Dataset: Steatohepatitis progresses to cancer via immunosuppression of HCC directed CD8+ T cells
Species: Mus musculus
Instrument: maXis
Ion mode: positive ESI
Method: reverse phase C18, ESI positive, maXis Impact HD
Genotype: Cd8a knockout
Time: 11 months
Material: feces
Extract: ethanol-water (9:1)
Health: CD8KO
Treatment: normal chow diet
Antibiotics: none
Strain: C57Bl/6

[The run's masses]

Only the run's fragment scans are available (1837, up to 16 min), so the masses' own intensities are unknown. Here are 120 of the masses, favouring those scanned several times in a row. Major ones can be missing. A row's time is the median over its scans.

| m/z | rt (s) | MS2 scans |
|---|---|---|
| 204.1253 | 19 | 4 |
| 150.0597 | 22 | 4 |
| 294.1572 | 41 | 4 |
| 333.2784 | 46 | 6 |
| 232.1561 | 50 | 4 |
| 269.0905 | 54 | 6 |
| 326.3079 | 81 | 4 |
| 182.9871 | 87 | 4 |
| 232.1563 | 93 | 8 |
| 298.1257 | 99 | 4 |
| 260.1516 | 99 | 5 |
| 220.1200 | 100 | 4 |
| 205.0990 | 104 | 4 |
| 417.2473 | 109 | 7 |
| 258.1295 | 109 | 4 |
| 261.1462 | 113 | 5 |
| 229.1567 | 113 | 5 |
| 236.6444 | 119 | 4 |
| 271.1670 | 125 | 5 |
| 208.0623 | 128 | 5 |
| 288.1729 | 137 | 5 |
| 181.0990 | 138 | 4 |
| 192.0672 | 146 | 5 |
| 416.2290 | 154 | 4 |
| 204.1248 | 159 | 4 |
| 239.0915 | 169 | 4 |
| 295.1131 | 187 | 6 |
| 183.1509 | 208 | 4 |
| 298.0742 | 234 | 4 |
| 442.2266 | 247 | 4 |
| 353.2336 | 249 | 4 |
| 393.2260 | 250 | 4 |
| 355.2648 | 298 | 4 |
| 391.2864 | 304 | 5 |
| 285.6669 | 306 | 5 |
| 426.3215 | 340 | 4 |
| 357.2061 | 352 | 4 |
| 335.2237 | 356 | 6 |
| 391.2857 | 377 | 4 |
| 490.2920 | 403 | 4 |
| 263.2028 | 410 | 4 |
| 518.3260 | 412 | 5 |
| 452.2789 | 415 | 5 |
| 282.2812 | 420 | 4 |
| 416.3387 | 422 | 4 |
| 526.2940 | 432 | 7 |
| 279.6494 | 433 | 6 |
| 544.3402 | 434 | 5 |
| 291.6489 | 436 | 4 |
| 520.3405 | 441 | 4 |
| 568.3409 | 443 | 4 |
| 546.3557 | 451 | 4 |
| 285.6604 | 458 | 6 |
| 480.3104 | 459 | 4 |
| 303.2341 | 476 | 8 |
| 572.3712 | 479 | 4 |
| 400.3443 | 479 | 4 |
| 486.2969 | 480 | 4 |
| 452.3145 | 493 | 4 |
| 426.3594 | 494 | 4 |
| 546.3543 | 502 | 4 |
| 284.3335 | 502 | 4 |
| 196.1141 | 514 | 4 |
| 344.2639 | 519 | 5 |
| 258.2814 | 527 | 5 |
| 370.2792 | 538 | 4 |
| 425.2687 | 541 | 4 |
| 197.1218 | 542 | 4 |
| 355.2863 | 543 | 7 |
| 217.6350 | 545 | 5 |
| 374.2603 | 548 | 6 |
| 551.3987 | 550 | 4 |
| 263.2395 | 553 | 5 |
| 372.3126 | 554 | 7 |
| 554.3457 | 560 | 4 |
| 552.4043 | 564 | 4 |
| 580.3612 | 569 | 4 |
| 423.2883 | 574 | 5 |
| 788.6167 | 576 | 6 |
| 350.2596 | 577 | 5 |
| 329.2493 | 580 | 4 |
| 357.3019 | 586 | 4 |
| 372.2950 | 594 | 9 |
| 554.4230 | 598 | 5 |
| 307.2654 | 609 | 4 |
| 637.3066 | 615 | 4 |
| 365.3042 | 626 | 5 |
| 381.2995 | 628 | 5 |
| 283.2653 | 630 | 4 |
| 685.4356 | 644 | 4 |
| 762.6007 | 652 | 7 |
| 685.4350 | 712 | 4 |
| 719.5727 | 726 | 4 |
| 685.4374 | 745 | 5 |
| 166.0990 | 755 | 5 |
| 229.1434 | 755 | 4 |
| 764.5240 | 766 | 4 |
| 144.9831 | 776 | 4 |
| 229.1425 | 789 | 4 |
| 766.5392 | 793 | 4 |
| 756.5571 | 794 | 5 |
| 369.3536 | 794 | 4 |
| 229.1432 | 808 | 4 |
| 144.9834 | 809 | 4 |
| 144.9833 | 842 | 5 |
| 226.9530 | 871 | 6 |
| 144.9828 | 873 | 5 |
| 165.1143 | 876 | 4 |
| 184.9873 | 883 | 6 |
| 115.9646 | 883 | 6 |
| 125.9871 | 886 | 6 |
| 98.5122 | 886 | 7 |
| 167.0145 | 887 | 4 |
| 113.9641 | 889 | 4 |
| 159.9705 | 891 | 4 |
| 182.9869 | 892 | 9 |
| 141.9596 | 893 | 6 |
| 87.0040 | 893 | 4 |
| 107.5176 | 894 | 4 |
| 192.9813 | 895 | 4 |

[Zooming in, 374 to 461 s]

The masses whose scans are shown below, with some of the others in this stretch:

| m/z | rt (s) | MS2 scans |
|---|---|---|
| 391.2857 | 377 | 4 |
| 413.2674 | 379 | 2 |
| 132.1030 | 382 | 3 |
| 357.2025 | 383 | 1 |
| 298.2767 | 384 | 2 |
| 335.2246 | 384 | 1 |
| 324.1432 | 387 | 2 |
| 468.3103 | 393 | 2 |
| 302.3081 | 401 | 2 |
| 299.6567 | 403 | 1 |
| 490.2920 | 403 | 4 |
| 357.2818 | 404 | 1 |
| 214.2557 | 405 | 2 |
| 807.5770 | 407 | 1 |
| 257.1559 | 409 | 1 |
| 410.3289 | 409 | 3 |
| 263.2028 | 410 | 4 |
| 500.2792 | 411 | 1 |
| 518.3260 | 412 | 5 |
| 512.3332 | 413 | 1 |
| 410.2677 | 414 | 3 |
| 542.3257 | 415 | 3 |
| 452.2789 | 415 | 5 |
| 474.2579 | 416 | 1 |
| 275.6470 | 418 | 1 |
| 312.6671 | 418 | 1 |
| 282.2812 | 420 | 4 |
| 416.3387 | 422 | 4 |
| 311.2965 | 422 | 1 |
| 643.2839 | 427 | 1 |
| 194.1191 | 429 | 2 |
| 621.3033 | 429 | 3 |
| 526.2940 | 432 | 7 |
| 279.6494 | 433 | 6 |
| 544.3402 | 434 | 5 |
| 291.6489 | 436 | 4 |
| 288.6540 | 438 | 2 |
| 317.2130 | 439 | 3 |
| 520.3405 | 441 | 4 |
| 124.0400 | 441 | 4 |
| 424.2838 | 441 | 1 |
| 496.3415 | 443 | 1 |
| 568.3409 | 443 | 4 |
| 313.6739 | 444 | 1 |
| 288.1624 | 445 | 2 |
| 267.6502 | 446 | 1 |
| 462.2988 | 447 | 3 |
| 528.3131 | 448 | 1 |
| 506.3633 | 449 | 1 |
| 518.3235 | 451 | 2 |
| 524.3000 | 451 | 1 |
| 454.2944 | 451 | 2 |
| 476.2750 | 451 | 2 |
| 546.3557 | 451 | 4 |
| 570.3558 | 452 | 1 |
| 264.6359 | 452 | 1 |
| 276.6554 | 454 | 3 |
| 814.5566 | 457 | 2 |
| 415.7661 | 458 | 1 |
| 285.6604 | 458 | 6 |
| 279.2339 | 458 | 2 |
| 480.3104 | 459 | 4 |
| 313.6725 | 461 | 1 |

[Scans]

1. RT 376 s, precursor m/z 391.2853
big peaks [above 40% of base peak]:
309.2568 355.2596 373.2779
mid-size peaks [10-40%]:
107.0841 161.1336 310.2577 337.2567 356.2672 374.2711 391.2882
The ion is C24H39O4+.

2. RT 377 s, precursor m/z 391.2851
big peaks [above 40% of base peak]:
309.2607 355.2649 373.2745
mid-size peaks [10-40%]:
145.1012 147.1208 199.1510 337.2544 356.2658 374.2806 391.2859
C24H38O4, [M+H]+: 12-Ketolithocholic acid or an isomer (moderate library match). CC(CCC(=O)O)C1CCC2C3CCC4CC(O)CCC4(C)C3CC(=O)C12C. (Lipids and lipid-like molecules / Steroids and steroid derivatives).
Peak assignments:
145.1012: C11H13+
199.1510: C15H19+
309.2607: C23H33+
337.2544: C24H33O+
355.2649: C24H35O2+
373.2745: C24H37O3+
391.2859: C24H39O4+ (precursor)

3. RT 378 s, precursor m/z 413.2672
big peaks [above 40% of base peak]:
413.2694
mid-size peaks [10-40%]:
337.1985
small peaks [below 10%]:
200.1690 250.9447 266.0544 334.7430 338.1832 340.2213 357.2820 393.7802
Appears at about the same time as scan 2, and together they fit one molecule, C24H38O4, as [M+H]+ there and [M+Na]+ here. So this ion is probably C24H38NaO4+.

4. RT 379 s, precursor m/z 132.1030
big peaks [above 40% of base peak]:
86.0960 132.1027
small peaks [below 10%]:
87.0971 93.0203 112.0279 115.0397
C6H14NO2+; most likely C6H13NO2 as [M+H]+. No structure assigned. Likely class: Carboxylic acids and derivatives. This scan alone may not settle the call.
Peak assignments:
86.0960: C5H12N+
132.1027: C6H14NO2+ (precursor)
Candidates for C6H13NO2 [M+H]+, with the chance of each:
Leucine, CC(C)CC(N)C(=O)O (41%)
Isoleucine, CCC(C)C(N)C(=O)O (8%)
something else (51%)

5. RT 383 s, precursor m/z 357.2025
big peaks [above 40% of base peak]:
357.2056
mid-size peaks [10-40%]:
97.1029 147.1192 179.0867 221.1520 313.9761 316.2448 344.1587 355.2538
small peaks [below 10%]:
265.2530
Ion formula probably C20H30NaO4+. Another ion of the same compound would help confirm this.

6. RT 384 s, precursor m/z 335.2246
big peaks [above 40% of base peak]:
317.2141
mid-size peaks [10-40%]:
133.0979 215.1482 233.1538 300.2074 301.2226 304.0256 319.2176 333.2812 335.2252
Ion formula probably C20H31O4+. Much of the strong signal is not assigned to this ion.

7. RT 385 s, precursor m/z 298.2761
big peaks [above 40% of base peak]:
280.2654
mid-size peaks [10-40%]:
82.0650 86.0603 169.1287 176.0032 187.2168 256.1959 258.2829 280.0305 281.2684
C18H36NO2+; most likely C18H35NO2 as [M+H]+. No structure assigned.
Peak assignments:
82.0650: C5H8N+
86.0603: C4H8NO+
280.2654: C18H34NO+

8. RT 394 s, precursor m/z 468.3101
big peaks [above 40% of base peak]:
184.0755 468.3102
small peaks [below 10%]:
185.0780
The ion is C22H47NO7P+. Likely class: Glycerophospholipids.

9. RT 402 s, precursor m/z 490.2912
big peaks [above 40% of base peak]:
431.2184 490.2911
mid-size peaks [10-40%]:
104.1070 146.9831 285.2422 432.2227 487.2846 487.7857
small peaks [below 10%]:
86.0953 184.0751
Likely the lipid LPC 14:0 (C22H46NO7P, [M+Na]+).
Peak assignments:
86.0953: C5H12N+
104.1070: C5H14NO+
285.2422: C17H33O3+
431.2184: C19H37NaO7P+
490.2911: C22H46NNaO7P+ (precursor)

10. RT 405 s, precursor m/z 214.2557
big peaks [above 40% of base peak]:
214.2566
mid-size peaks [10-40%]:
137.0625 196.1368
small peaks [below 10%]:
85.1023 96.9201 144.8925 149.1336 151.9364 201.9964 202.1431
Ion formula probably C14H32N+. This scan alone may not settle the call.

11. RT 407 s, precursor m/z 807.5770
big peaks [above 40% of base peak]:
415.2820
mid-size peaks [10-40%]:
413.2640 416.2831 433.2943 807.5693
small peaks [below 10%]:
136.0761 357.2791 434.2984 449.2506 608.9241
The ion is C48H80NaO8+.
Peak assignments:
413.2640: C24H38NaO4+
807.5693: C48H80NaO8+ (precursor)

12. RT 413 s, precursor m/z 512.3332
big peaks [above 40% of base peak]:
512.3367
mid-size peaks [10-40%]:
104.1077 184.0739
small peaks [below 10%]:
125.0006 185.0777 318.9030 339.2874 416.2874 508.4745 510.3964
Ion formula probably C24H51NO8P+.
Peak assignments:
104.1077: C5H14NO+
125.0006: C2H6O4P+
184.0739: C5H15NO4P+
339.2874: C21H39O3+
512.3367: C24H51NO8P+ (precursor)

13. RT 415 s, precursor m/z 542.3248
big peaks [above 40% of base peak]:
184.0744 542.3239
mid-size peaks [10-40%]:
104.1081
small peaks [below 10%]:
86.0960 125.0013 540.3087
Lipid: LPC 20:5 (C28H48NO7P, [M+H]+). The chain is known only by its carbons and double bonds.
Peak assignments:
86.0960: C5H12N+
104.1081: C5H14NO+
125.0013: C2H6O4P+
184.0744: C5H15NO4P+
542.3239: C28H49NO7P+ (precursor)

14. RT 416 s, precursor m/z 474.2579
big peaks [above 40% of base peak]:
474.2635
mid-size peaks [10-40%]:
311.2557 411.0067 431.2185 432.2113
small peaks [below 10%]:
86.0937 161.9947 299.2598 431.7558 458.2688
Ion formula probably C21H42NNaO7P+. This scan alone may not settle the call.
Peak assignments:
299.2598: C18H35O3+
311.2557: C17H36NaO3+
431.2185: C19H37NaO7P+
432.2113: C18H36NNaO7P+
474.2635: C21H42NNaO7P+ (precursor)

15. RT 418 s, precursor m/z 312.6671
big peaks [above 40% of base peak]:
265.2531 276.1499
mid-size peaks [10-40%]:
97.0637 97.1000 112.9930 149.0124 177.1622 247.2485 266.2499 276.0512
By mass alone: 97.1000 C7H13+.

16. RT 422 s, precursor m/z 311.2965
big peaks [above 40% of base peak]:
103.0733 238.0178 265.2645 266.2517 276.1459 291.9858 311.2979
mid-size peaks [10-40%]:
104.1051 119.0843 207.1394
The ion is C20H39O2+. This scan alone may not settle the call. Much of the strong signal is not assigned to this ion.

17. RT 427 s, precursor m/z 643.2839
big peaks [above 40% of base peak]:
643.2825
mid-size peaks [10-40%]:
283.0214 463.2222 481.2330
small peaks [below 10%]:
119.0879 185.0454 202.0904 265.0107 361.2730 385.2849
Likely the lipid LPI 20:4 (C29H49O12P, [M+Na]+). Another ion of the same compound would help confirm this.
Peak assignments:
119.0879: C9H11+
185.0454: C8H9O5+
463.2222: C23H37NaO6P+
481.2330: C23H39NaO7P+
643.2825: C29H49NaO12P+ (precursor)

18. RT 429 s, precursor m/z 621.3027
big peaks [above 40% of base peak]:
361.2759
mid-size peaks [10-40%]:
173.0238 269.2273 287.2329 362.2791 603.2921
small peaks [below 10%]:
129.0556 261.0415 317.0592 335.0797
Comes out with scan 17, and together they fit one molecule, C29H49O12P, as [M+Na]+ there and [M+H]+ here. Likely the lipid LPI 20:4 (C29H49O12P, [M+H]+).
Peak assignments:
129.0556: C6H9O3+
261.0415: C13H9O6+
269.2273: C20H29+
335.0797: C16H15O8+
361.2759: C23H37O3+
603.2921: C29H48O11P+

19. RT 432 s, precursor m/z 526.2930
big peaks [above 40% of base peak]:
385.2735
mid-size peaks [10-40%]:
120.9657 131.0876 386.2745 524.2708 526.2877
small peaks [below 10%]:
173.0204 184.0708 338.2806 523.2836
Ion formula probably C27H45NO7P+.

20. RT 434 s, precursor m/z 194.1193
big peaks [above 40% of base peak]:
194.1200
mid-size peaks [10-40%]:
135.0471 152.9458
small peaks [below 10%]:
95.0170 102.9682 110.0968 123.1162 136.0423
The ion is C11H16NO2+. This scan alone may not settle the call.

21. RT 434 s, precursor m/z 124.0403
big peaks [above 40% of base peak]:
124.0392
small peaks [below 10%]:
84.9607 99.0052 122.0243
The ion is C6H6NO2+. This scan alone may not settle the call.

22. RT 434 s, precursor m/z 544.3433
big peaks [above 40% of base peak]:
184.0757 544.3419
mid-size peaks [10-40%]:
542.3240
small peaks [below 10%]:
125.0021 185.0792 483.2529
A weak lead: LPC 20:4, C28H50NO7P, [M+H]+.
Peak assignments:
125.0021: C2H6O4P+
544.3419: C28H51NO7P+ (precursor)

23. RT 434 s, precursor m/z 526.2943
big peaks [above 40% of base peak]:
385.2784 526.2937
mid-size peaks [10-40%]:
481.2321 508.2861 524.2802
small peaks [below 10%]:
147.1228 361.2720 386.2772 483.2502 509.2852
C27H45NO7P+; most likely C27H44NO7P as [M+H]+. No structure assigned. Likely class: Glycerophospholipids.
Peak assignments:
361.2720: C23H37O3+
385.2784: C25H37O3+
481.2321: C25H38O7P+
483.2502: C25H40O7P+
508.2861: C27H43NO6P+
526.2937: C27H45NO7P+ (precursor)

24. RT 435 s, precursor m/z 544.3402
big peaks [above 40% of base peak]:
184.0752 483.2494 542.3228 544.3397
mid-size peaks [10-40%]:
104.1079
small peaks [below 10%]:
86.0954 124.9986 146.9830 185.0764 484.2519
Likely the lipid LPC 20:4 (C28H50NO7P, [M+H]+).

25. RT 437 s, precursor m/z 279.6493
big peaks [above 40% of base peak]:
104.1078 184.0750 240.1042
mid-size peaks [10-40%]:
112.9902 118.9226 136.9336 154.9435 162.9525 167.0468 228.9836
No confident match or formula.

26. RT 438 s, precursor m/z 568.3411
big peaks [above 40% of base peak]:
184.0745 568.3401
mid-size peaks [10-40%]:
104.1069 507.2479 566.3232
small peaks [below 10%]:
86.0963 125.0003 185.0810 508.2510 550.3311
Likely the lipid LPC 22:6 (C30H50NO7P, [M+H]+).
Peak assignments:
86.0963: C5H12N+
104.1069: C5H14NO+
125.0003: C2H6O4P+
185.0810: C9H13O4+
550.3311: C30H49NO6P+
568.3401: C30H51NO7P+ (precursor)

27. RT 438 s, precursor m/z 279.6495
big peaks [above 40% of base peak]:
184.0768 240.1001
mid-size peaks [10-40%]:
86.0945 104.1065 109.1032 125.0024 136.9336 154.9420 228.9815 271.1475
Not annotated.

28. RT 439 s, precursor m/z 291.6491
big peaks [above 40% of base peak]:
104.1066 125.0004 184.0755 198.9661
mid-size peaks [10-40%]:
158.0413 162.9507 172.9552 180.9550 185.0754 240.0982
Not annotated.

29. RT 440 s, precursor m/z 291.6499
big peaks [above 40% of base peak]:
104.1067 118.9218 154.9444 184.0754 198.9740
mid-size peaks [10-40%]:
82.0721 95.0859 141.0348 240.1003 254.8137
Unassigned.

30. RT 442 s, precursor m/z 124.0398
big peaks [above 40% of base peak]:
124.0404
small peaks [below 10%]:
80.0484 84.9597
C6H6NO2+; most likely C6H5NO2 as [M+H]+. No structure assigned.
Peak assignments:
80.0484: C5H6N+
124.0404: C6H6NO2+ (precursor)
Candidates, with the chance of each:
nicotinic acid, O=C(O)c1cccnc1 as [M+H]+ (26%)
Isonicotinic acid, O=C(O)c1ccncc1 as [M+H]+ (8%)
pyridin-1-ium-1-carboxylic acid, O=C(O)[n+]1ccccc1 as [M]+ (4%)
something else (62%)

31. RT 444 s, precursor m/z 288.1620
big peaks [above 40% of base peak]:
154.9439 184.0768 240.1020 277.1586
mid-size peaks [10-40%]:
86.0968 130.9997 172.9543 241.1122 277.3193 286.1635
By mass alone: 86.0968 C5H12N+. Possible markers: 86.0968 (leucine or isoleucine immonium).

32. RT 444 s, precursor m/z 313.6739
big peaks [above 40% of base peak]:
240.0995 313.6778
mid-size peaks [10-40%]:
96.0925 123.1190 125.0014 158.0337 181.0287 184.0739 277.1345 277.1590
No confident match or formula.

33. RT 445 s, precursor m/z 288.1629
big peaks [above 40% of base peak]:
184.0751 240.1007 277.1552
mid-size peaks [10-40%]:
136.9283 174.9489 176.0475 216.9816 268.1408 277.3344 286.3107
No annotation.

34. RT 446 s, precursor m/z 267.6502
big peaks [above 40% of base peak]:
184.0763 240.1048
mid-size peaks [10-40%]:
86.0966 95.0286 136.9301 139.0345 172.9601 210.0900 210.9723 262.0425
Not annotated.

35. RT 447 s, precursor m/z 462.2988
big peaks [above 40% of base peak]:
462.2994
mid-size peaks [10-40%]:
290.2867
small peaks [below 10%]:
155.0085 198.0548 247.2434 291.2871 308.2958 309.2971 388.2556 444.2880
Likely the lipid LPE O-18:3 (C23H44NO6P, [M+H]+).
Peak assignments:
247.2434: C18H31+
290.2867: C20H36N+
308.2958: C20H38NO+
444.2880: C23H43NO5P+
462.2994: C23H45NO6P+ (precursor)

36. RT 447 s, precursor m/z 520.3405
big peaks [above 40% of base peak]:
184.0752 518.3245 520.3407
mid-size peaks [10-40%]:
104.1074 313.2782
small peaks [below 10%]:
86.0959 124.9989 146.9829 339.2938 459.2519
A weak lead: LPC 18:2, C26H50NO7P, [M+H]+.
Peak assignments:
86.0959: C5H12N+
104.1074: C5H14NO+
124.9989: C2H6O4P+
313.2782: C19H37O3+
520.3407: C26H51NO7P+ (precursor)

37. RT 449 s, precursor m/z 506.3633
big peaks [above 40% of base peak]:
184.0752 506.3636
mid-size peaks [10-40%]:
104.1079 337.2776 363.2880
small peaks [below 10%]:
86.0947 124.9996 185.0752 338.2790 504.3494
Likely the lipid LPC O-18:2 (C26H52NO6P, [M+H]+).
Peak assignments:
104.1079: C5H14NO+
124.9996: C2H6O4P+
337.2776: C21H37O3+
363.2880: C23H39O3+
506.3636: C26H53NO6P+ (precursor)

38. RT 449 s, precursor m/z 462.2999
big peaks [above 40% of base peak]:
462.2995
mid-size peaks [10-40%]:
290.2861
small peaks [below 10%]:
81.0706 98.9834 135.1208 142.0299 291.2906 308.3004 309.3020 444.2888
A weak lead: LPE O-18:3, C23H44NO6P, [M+H]+. This scan alone may not settle the call.
Peak assignments:
81.0706: C6H9+
98.9834: H4O4P+
290.2861: C20H36N+
444.2888: C23H43NO5P+
462.2995: C23H45NO6P+ (precursor)

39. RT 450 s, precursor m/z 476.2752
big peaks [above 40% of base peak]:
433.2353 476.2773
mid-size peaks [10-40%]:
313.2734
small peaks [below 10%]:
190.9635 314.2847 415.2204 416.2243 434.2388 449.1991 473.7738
A weak lead: LPE 16:0, C21H44NO7P, [M+Na]+.
Peak assignments:
313.2734: C19H37O3+
415.2204: C19H37NaO6P+
433.2353: C19H39NaO7P+
476.2773: C21H44NNaO7P+ (precursor)

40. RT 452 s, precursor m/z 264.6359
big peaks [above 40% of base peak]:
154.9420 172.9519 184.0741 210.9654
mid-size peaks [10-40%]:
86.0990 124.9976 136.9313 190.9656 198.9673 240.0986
Reads as inorganic or metal-containing ion. This scan alone may not settle the call.

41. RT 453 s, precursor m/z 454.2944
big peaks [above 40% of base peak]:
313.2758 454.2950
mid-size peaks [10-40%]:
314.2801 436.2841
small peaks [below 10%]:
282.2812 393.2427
Appears at about the same time as scan 39, and the two masses fit one molecule, C21H44NO7P, as [M+Na]+ there and [M+H]+ here. [M+H]+ of LPE 16:0, C21H44NO7P (rule-based lipid annotation).
Peak assignments:
282.2812: C18H36NO+
313.2758: C19H37O3+
393.2427: C19H38O6P+
436.2841: C21H43NO6P+
454.2950: C21H45NO7P+ (precursor)

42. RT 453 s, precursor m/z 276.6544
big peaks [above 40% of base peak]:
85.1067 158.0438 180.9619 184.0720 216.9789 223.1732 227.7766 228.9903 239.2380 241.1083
Not annotated.

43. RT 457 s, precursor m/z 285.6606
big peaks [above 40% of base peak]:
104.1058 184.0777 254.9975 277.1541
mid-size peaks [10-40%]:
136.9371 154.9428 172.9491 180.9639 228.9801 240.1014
No confident match or formula.

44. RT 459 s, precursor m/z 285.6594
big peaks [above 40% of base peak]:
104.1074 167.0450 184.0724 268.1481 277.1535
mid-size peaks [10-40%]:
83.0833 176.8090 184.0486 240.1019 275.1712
Unknown.

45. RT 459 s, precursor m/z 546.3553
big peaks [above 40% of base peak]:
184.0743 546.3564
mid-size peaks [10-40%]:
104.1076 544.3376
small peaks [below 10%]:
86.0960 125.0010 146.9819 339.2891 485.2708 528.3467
Likely the lipid LPC 20:3 (C28H52NO7P, [M+H]+).
Peak assignments:
86.0960: C5H12N+
104.1076: C5H14NO+
125.0010: C2H6O4P+
184.0743: C5H15NO4P+
339.2891: C21H39O3+
528.3467: C28H51NO6P+
546.3564: C28H53NO7P+ (precursor)

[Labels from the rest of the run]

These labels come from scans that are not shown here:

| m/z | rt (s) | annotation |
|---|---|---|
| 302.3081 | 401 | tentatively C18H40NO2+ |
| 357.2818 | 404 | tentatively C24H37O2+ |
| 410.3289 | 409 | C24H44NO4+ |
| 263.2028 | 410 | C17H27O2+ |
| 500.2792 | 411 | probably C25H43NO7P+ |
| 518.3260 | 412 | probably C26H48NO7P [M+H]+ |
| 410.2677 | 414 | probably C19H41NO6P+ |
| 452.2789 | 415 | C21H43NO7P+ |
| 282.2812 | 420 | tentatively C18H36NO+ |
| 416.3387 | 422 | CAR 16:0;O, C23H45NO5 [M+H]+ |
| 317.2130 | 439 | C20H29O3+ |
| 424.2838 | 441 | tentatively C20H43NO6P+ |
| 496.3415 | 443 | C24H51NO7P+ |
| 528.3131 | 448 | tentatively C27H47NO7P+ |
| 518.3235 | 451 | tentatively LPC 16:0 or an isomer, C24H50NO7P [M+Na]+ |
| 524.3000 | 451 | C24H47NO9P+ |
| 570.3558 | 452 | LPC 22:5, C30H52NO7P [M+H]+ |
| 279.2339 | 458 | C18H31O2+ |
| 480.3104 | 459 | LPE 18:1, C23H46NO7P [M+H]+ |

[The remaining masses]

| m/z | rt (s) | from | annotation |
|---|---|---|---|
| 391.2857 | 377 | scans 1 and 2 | tentatively 12-Ketolithocholic acid or an isomer, C24H38O4 [M+H]+ |
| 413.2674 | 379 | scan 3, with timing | probably [M+Na]+ of the molecule that gives 391.2857 (tentatively 12-Ketolithocholic acid or an isomer) |
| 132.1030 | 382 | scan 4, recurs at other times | probably C6H13NO2 [M+H]+ (perhaps background, or a peak's tail) |
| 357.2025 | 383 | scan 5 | tentatively C20H30NaO4+ |
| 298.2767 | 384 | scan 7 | probably C18H35NO2 [M+H]+ |
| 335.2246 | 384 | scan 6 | tentatively C20H31O4+ (the spectrum may be mixed) |
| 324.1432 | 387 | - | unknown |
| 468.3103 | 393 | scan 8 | C22H47NO7P+ |
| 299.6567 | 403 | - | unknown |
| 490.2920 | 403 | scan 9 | likely LPC 14:0, C22H46NO7P [M+Na]+ |
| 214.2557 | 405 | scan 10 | tentatively C14H32N+ |
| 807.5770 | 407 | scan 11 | C48H80NaO8+ |
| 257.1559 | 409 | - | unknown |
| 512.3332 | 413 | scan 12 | tentatively C24H51NO8P+ |
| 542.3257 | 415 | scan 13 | LPC 20:5, C28H48NO7P [M+H]+ |
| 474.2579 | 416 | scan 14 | tentatively C21H42NNaO7P+ |
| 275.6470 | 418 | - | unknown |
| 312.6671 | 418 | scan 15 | unknown |
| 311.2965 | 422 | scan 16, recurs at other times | probably C20H39O2+ (the spectrum may be mixed) (perhaps background, or a peak's tail) |
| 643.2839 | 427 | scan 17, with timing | probably [M+Na]+ of the molecule that gives 621.3033 (likely LPI 20:4) |
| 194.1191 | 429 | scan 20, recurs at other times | probably C11H16NO2+ (perhaps background, or a peak's tail) |
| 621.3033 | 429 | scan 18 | likely LPI 20:4, C29H49O12P [M+H]+ |
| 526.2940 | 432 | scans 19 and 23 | probably C27H44NO7P [M+H]+ |
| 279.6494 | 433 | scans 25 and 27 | unknown |
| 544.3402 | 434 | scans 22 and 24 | likely LPC 20:4, C28H50NO7P [M+H]+ |
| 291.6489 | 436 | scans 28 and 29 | unknown |
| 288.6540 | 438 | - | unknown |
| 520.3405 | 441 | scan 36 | tentatively LPC 18:2, C26H50NO7P [M+H]+ |
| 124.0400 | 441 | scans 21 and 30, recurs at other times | probably C6H5NO2 [M+H]+ (perhaps background, or a peak's tail) |
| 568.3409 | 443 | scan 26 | likely LPC 22:6, C30H50NO7P [M+H]+ |
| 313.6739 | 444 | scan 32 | unknown |
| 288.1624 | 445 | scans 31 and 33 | unknown |
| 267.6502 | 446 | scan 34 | unknown |
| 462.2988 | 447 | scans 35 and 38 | likely LPE O-18:3, C23H44NO6P [M+H]+ |
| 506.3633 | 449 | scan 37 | likely LPC O-18:2, C26H52NO6P [M+H]+ |
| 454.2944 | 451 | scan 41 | LPE 16:0, C21H44NO7P [M+H]+ |
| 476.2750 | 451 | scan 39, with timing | probably [M+Na]+ of the molecule that gives 454.2944 (LPE 16:0) |
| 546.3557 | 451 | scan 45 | likely LPC 20:3, C28H52NO7P [M+H]+ |
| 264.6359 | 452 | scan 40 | probably an inorganic or metal-containing ion |
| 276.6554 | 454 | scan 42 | unknown |
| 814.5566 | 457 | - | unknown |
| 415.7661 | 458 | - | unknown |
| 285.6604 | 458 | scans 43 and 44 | unknown |
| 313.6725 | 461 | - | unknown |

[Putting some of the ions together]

- At 377 s, 2 masses probably come from one molecule, tentatively 12-Ketolithocholic acid or an isomer (C24H38O4): 391.2857 [M+H]+ and 413.2674 [M+Na]+.
- At 429 s, 2 masses probably come from one molecule, likely LPI 20:4 (C29H49O12P): 621.3033 [M+H]+ and 643.2839 [M+Na]+.
- At 451 s, 2 masses probably come from one molecule, LPE 16:0 (C21H44NO7P): 454.2944 [M+H]+ and 476.2750 [M+Na]+.